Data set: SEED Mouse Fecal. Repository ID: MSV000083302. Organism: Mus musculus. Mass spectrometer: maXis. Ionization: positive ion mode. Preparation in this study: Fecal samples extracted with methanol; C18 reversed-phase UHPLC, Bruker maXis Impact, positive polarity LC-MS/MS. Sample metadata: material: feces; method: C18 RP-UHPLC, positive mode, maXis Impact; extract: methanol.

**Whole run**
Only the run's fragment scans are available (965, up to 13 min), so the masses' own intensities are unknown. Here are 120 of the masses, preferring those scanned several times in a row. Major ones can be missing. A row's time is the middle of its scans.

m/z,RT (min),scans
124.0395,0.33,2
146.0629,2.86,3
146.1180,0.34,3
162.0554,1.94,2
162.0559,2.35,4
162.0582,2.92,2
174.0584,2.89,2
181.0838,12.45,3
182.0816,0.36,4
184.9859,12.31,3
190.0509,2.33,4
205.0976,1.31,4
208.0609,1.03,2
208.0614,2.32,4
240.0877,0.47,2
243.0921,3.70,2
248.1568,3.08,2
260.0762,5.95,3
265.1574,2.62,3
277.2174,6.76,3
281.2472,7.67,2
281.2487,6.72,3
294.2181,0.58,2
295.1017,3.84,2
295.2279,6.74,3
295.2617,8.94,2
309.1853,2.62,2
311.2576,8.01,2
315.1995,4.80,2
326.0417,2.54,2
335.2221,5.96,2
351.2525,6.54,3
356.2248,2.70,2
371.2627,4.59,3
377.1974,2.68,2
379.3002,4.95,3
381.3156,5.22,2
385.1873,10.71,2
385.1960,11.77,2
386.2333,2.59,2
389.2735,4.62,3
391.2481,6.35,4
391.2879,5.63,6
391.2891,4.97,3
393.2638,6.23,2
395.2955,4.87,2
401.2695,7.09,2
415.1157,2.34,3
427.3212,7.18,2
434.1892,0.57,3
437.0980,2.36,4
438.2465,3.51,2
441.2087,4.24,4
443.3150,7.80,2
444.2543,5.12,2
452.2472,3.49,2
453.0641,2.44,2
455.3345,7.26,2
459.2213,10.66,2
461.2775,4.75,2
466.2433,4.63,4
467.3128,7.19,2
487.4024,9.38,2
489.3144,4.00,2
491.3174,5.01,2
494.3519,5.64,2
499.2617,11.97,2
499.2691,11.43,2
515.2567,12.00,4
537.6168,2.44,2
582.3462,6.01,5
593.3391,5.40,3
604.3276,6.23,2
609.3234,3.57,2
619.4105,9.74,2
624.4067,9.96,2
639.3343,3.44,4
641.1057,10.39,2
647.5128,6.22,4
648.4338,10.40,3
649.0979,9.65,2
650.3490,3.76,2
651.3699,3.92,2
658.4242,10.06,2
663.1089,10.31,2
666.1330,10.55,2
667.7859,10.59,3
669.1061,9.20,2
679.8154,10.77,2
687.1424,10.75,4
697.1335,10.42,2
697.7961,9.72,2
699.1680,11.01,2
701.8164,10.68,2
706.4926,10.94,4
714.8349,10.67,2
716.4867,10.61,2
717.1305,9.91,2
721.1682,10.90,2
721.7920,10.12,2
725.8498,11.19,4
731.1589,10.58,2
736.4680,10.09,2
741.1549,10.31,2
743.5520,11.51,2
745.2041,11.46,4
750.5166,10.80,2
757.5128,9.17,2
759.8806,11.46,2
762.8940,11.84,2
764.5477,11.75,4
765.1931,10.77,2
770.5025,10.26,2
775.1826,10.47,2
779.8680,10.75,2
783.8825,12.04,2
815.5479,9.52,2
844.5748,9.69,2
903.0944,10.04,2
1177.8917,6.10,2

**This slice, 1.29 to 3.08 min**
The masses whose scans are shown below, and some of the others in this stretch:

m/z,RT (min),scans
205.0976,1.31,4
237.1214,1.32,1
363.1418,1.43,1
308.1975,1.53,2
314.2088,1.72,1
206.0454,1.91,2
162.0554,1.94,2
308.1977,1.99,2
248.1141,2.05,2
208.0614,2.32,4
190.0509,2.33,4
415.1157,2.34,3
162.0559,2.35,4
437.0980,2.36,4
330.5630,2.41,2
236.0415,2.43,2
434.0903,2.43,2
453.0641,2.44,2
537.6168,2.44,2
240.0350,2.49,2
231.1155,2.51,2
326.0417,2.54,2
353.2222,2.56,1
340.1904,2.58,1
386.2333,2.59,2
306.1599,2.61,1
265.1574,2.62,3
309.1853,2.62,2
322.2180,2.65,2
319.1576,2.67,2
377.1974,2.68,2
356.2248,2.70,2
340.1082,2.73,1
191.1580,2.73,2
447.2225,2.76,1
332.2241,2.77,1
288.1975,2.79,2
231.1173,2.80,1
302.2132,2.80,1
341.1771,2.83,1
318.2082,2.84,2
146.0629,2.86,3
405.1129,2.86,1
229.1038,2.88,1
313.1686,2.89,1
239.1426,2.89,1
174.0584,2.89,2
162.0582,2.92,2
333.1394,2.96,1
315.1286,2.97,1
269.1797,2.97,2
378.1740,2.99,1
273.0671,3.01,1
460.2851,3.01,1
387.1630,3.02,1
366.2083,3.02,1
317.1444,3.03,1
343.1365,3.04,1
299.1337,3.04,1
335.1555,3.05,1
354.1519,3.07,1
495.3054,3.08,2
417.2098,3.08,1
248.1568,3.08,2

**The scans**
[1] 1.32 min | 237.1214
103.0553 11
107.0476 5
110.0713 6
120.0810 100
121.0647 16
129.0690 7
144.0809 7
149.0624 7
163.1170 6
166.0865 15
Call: Ion formula probably C12H17N2O3+. This scan alone may not settle the call.
Possible structures for C12H16N2O3 [M+H]+ (probability): Ala-phe, CC(N)C(=O)NC(Cc1ccccc1)C(=O)O: 0.20 | beta-Ala-Phe, NCCC(=O)NC(Cc1ccccc1)C(=O)O: 0.04 | not listed: 0.76
Fragment ions: m/z 103.0553 C8H7+ | m/z 107.0476 C2H7N2O3+ | m/z 120.0810 C8H10N+ | m/z 121.0647 C8H9O+ | m/z 129.0690 C10H9+ | m/z 144.0809 C10H10N+ (C2H7NO3 lost) | m/z 149.0624 C9H9O2+ (C3H8N2O lost) | m/z 166.0865 C9H12NO2+ (C3H5NO lost)

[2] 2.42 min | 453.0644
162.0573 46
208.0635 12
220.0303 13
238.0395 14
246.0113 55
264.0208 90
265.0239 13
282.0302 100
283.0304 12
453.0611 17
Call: Formula candidates: C18H17N2O10S+ 0.10.

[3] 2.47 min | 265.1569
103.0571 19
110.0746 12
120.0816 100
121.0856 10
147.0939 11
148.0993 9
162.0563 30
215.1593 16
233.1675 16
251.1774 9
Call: C14H21N2O3+; most likely C14H20N2O3 as [M+H]+. No structure assigned. This scan alone may not settle the call.
Possible structures for C14H20N2O3 [M+H]+ (probability): Phenylalanylvaline, CC(C)C(NC(=O)C(N)Cc1ccccc1)C(=O)O: 0.28 | Valylphenylalanine, CC(C)C(N)C(=O)NC(Cc1ccccc1)C(=O)O: 0.03 | not listed: 0.69
Fragment ions: m/z 120.0816 C8H10N+ | m/z 147.0939 C9H11N2+ | m/z 148.0993 C6H14NO3+ | m/z 162.0563 C9H8NO2+

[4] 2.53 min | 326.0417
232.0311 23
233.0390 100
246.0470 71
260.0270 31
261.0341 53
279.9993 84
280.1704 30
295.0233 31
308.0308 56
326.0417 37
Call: [M+H]+ of C11H11N5O3S2, probably Urothion, CSc1c(C(O)CO)sc2nc3nc(N)[nH]c(=O)c3nc12.
Possible structures for C11H11N5O3S2 [M+H]+ (probability): Urothion, CSc1c(C(O)CO)sc2nc3nc(N)[nH]c(=O)c3nc12: 0.78 | not listed: 0.22
Fragment ions: m/z 279.9993 C9H6N5O2S2+ (C2H6O lost) | m/z 308.0308 C11H10N5O2S2+ (H2O lost) | m/z 326.0417 precursor

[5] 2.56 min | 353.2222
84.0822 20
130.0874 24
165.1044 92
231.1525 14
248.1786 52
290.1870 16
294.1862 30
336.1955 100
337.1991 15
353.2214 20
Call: Ion formula probably C17H29N4O4+. This scan alone may not settle the call.
Fragment ions: m/z 84.0822 C5H10N+ | m/z 130.0874 C6H12NO2+ | m/z 165.1044 C9H13N2O+ | m/z 231.1525 C14H19N2O+ | m/z 248.1786 C14H22N3O+ | m/z 290.1870 C16H24N3O2+ (CH5NO2 lost) | m/z 294.1862 C15H24N3O3+ (C2H5NO lost) | m/z 336.1955 C17H26N3O4+ (NH3 lost) | m/z 353.2214 precursor

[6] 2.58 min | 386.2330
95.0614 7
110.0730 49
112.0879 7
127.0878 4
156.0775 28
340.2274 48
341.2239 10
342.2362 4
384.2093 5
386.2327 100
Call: Ion formula probably C18H32N3O6+. This scan alone may not settle the call.
Fragment ions: m/z 95.0614 C5H7N2+ | m/z 110.0730 C5H8N3+ | m/z 112.0879 C5H10N3+ | m/z 127.0878 C6H11N2O+ | m/z 156.0775 C6H10N3O2+ | m/z 340.2274 C17H30N3O4+ (CH2O2 lost) | m/z 386.2327 precursor

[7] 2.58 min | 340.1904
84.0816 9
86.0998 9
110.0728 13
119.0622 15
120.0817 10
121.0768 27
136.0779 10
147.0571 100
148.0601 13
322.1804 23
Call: Ion formula probably C16H26N3O5+. This scan alone may not settle the call.
Fragment ions: m/z 84.0816 C5H10N+ | m/z 110.0728 C5H8N3+ | m/z 119.0622 C7H7N2+ | m/z 120.0817 C8H10N+ | m/z 121.0768 C7H9N2+ | m/z 136.0779 C8H10NO+ | m/z 147.0571 C8H7N2O+ | m/z 322.1804 C16H24N3O4+ (H2O lost)

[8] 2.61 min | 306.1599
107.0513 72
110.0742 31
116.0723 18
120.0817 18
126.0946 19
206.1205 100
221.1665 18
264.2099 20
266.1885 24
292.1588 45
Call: Precursor loses C6H12O6 to 126.0946. Fragments with one fitting formula: 116.0723 C5H10NO2+.

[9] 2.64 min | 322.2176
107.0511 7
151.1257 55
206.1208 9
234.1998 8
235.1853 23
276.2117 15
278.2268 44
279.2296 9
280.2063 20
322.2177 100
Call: Ion formula probably C17H28N3O3+. This scan alone may not settle the call.
Fragment ions: m/z 107.0511 C7H7O+ | m/z 151.1257 C9H15N2+ | m/z 206.1208 C12H16NO2+ | m/z 234.1998 C14H24N3+ (C3H4O3 lost) | m/z 276.2117 C16H26N3O+ (CH2O2 lost) | m/z 278.2268 C16H28N3O+ (CO2 lost) | m/z 280.2063 C15H26N3O2+ (C2H2O lost) | m/z 322.2177 precursor

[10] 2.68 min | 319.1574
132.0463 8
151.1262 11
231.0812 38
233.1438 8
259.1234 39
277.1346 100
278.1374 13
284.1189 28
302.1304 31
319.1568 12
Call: Formula candidates: C14H24N4NaOS+ 0.14. Precursor loses NH3 to 302.1304, H2O + NH3 to 284.1189.

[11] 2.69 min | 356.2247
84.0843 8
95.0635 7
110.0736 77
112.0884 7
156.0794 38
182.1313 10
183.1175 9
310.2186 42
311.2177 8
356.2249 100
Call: Precursor loses CH2O2 to 310.2186.

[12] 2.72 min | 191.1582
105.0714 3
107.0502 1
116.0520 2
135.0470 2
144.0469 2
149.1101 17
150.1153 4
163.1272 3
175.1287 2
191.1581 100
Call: Formula candidates: C9H23N2S+ 0.15. Precursor loses C2H4 to 163.1272, C3H6 to 149.1101.

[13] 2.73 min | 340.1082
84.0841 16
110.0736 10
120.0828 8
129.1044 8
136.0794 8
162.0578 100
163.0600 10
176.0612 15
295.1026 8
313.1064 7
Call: No confident match or formula.

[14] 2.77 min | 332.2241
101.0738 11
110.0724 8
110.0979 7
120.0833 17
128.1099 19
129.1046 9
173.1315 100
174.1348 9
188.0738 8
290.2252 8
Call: C15H30N3O5+; most likely C15H29N3O5 as [M+H]+. No structure assigned.
Possible structures for C15H29N3O5 [M+H]+ (probability): Thr-Val-Ile, CCC(C)C(NC(=O)C(NC(=O)C(N)C(C)O)C(C)C)C(=O)O: 0.19 | Thr-Val-Leu, CC(C)CC(NC(=O)C(NC(=O)C(N)C(C)O)C(C)C)C(=O)O: 0.17 | not listed: 0.64
Fragment ions: m/z 110.0724 C5H8N3+ | m/z 110.0979 C7H12N+ | m/z 120.0833 C8H10N+ | m/z 129.1046 C6H13N2O+

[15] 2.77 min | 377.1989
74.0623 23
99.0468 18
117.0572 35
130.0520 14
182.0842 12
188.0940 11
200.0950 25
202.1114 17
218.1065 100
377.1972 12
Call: C16H29N2O8+; most likely C16H28N2O8 as [M+H]+. No structure assigned. Likely class: Carboxylic acids and derivatives.
Fragment ions: m/z 74.0623 C3H8NO+ | m/z 130.0520 C5H8NO3+ | m/z 188.0940 C8H14NO4+ | m/z 377.1972 precursor

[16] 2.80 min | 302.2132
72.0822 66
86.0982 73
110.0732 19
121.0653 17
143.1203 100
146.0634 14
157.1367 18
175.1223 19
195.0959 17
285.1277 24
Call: Fragments with one fitting formula: 86.0982 C5H12N+, 72.0822 C4H10N+. Often a marker: 86.0982 (leucine or isoleucine immonium); isomers are possible.

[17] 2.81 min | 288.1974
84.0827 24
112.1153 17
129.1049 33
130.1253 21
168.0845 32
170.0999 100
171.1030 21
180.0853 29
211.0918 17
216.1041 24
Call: Fragments with one fitting formula: 130.1253 C7H16NO+, 129.1049 C6H13N2O+, 84.0827 C5H10N+. Often a marker: 84.0827 (lysine or pipecolate immonium); isomers are possible.

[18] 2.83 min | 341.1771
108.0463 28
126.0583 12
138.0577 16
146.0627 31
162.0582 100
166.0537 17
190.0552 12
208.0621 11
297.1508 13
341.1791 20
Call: Not annotated.

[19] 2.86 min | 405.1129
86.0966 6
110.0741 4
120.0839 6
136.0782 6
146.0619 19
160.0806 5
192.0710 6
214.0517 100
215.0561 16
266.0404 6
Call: C14H26N2NaO6S2+; most likely C7H13NO3S as [2M+Na]+. No structure assigned. This ion alone may not settle the call.
Fragment ions: m/z 86.0966 C5H12N+ | m/z 120.0839 C5H14NS+ | m/z 146.0619 C9H8NO+ | m/z 160.0806 C7H14NOS+ | m/z 192.0710 C7H14NO3S+

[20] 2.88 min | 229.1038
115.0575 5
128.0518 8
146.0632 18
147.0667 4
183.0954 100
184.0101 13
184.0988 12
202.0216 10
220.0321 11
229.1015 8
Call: Formula candidates: C10H17N2O2S+ 0.19.

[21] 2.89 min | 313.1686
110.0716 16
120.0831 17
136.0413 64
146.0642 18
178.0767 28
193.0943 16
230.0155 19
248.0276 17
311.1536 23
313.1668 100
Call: Not annotated.

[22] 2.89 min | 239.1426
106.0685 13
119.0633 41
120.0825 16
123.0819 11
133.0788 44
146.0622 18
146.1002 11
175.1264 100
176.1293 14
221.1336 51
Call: Formula candidates: C10H24O4P+ 0.45. Precursor loses H2O to 221.1336, CH2O2 + H2O to 175.1264.

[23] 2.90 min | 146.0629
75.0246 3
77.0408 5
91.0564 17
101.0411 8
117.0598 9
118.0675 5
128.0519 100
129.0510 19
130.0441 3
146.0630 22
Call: Formula candidates: C6H12NOS+ 0.54. If right, neutral C6H11NOS, [M+H]+. Under C6H12NOS+: assigned ions: 128.0519 C6H10NS+, 118.0675 C5H12NS+, 101.0411 C5H9S+, 91.0564 C4H11S+. Precursor loses H2O to 128.0519.

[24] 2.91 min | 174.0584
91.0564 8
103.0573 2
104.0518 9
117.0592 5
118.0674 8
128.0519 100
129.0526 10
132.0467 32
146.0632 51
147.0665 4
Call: Comes out with scan 19, and together they fit one molecule, C7H13NO3S, as [2M+Na]+ there and [M+H-H2O]+ here. That would make the ion C7H12NO2S+.
Fragment ions: m/z 118.0674 C5H12NS+ (C2O2 lost) | m/z 128.0519 C6H10NS+ (CH2O2 lost) | m/z 132.0467 C5H10NOS+ (C2H2O lost) | m/z 146.0632 C6H12NOS+ (CO lost)

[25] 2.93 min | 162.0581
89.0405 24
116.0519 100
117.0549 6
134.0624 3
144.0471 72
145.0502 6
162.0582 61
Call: Formula candidates: C6H12NO2S+ 0.68. If right, neutral C6H11NO2S, [M+H]+. Under C6H12NO2S+: assigned ions: 144.0471 C6H10NOS+, 116.0519 C5H10NS+. Precursor loses H2O to 144.0471, CH2O2 to 116.0519.

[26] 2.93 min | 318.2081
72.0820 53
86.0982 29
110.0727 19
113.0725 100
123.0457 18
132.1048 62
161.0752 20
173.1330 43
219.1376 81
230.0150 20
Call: Fragments with one fitting formula: 113.0725 C5H9N2O+, 86.0982 C5H12N+, 72.0820 C4H10N+. Often a marker: 86.0982 (leucine or isoleucine immonium); isomers are possible.

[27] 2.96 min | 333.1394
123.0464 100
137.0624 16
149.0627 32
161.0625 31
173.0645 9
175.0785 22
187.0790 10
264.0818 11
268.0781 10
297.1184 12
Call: Ion formula probably C18H21O6+.
Fragment ions: m/z 123.0464 C7H7O2+ | m/z 137.0624 C8H9O2+ | m/z 161.0625 C10H9O2+ | m/z 175.0785 C11H11O2+

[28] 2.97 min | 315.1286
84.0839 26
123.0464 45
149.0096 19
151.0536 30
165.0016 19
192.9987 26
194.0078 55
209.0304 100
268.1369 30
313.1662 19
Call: No annotation.

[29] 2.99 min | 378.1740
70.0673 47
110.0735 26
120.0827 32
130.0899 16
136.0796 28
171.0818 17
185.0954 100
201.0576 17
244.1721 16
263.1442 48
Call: Fragments with one fitting formula: 70.0673 C4H8N+. Often a marker: 70.0673 (proline immonium); isomers are possible.

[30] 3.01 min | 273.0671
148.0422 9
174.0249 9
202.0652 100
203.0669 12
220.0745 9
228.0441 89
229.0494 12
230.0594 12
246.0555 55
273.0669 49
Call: Formula candidates: C9H13N4O4S+ 0.12. Precursor loses HCN to 246.0555, HNCO to 230.0594, CH3NO to 228.0441.

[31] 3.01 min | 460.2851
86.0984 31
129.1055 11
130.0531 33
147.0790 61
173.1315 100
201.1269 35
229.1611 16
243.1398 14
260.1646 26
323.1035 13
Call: Fragments with one fitting formula: 86.0984 C5H12N+. Often a marker: 86.0984 (leucine or isoleucine immonium); isomers are possible.

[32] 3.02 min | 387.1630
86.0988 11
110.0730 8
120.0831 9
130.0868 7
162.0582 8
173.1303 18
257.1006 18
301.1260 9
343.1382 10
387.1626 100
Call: Fragments with one fitting formula: 86.0988 C5H12N+. Often a marker: 86.0988 (leucine or isoleucine immonium); isomers are possible.

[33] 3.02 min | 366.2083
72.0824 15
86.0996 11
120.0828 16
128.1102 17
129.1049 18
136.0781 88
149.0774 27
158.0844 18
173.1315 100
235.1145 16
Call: Tentatively Leu-Ser-Phe, CC(C)CC(N)C(=O)NC(CO)C(=O)NC(Cc1ccccc1)C(=O)O or a related isomer (C18H27N3O5, [M+H]+). This scan alone may not settle the call.
Possible structures for C18H27N3O5 [M+H]+ (probability): Leu-Ser-Phe, CC(C)CC(N)C(=O)NC(CO)C(=O)NC(Cc1ccccc1)C(=O)O: 0.08 | Ser-Leu-Phe, CC(C)CC(NC(=O)C(N)CO)C(=O)NC(Cc1ccccc1)C(=O)O: 0.05 | not listed: 0.87
Fragment ions: m/z 72.0824 C4H10N+ | m/z 120.0828 C8H10N+ | m/z 129.1049 C6H13N2O+ | m/z 136.0781 C8H10NO+ | m/z 173.1315 C8H17N2O2+ | m/z 235.1145 C17H15O+

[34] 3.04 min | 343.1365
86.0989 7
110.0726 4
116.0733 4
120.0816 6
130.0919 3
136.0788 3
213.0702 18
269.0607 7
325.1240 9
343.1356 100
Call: Precursor loses H2O to 325.1240.

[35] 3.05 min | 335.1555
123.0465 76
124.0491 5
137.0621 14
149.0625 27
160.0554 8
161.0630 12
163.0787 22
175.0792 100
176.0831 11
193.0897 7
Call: Formula candidates: C16H23N4O2S+ 0.08.

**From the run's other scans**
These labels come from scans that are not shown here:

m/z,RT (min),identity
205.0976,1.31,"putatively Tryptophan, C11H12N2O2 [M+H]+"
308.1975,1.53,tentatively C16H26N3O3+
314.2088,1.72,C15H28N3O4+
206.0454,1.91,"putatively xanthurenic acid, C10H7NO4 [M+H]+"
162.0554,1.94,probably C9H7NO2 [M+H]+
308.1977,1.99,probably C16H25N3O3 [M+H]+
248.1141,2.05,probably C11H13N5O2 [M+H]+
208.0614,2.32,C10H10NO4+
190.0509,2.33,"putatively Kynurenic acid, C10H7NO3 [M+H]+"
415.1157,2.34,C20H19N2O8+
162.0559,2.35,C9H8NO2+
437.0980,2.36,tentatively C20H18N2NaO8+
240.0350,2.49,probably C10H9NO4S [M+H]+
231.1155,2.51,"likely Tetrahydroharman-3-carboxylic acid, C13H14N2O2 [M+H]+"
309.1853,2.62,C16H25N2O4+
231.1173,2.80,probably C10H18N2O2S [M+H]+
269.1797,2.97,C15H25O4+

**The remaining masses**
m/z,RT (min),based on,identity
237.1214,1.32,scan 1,tentatively C12H17N2O3+
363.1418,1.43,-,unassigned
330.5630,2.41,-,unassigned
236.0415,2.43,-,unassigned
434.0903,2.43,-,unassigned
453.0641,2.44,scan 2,unassigned
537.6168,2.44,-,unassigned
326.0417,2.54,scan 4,"likely Urothion, C11H11N5O3S2 [M+H]+"
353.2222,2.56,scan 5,tentatively C17H29N4O4+
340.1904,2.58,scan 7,tentatively C16H26N3O5+
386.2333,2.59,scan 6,tentatively C18H32N3O6+
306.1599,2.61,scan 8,unassigned
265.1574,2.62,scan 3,probably C14H20N2O3 [M+H]+
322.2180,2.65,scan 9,tentatively C17H28N3O3+
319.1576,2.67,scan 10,unassigned
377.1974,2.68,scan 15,probably C16H28N2O8 [M+H]+
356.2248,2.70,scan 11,unassigned
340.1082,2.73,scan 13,unassigned
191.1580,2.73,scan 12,unassigned
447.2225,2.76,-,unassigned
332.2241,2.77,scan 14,probably C15H29N3O5 [M+H]+
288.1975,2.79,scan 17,unassigned
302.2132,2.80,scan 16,unassigned
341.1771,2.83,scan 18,unassigned
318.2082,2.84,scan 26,unassigned
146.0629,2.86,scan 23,unassigned
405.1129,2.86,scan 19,probably C7H13NO3S [2M+Na]+
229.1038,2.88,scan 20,unassigned
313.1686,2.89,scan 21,unassigned
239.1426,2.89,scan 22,unassigned
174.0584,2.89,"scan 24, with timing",probably [M+H-H2O]+ of the molecule that gives 405.1129 (C7H13NO3S)
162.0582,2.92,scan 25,unassigned
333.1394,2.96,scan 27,tentatively C18H21O6+
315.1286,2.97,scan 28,unassigned
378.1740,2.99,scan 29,unassigned
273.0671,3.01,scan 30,unassigned
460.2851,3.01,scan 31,unassigned
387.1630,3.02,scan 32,unassigned
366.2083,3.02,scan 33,"tentatively Leu-Ser-Phe or an isomer, C18H27N3O5 [M+H]+"
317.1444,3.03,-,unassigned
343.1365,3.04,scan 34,unassigned
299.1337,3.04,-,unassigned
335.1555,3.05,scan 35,unassigned
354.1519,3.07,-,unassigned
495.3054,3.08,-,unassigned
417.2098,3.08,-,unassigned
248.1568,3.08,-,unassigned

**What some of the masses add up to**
- At 2.86 min, 2 masses probably come from one molecule, C7H13NO3S: 405.1129 [2M+Na]+ and 174.0584 [M+H-H2O]+.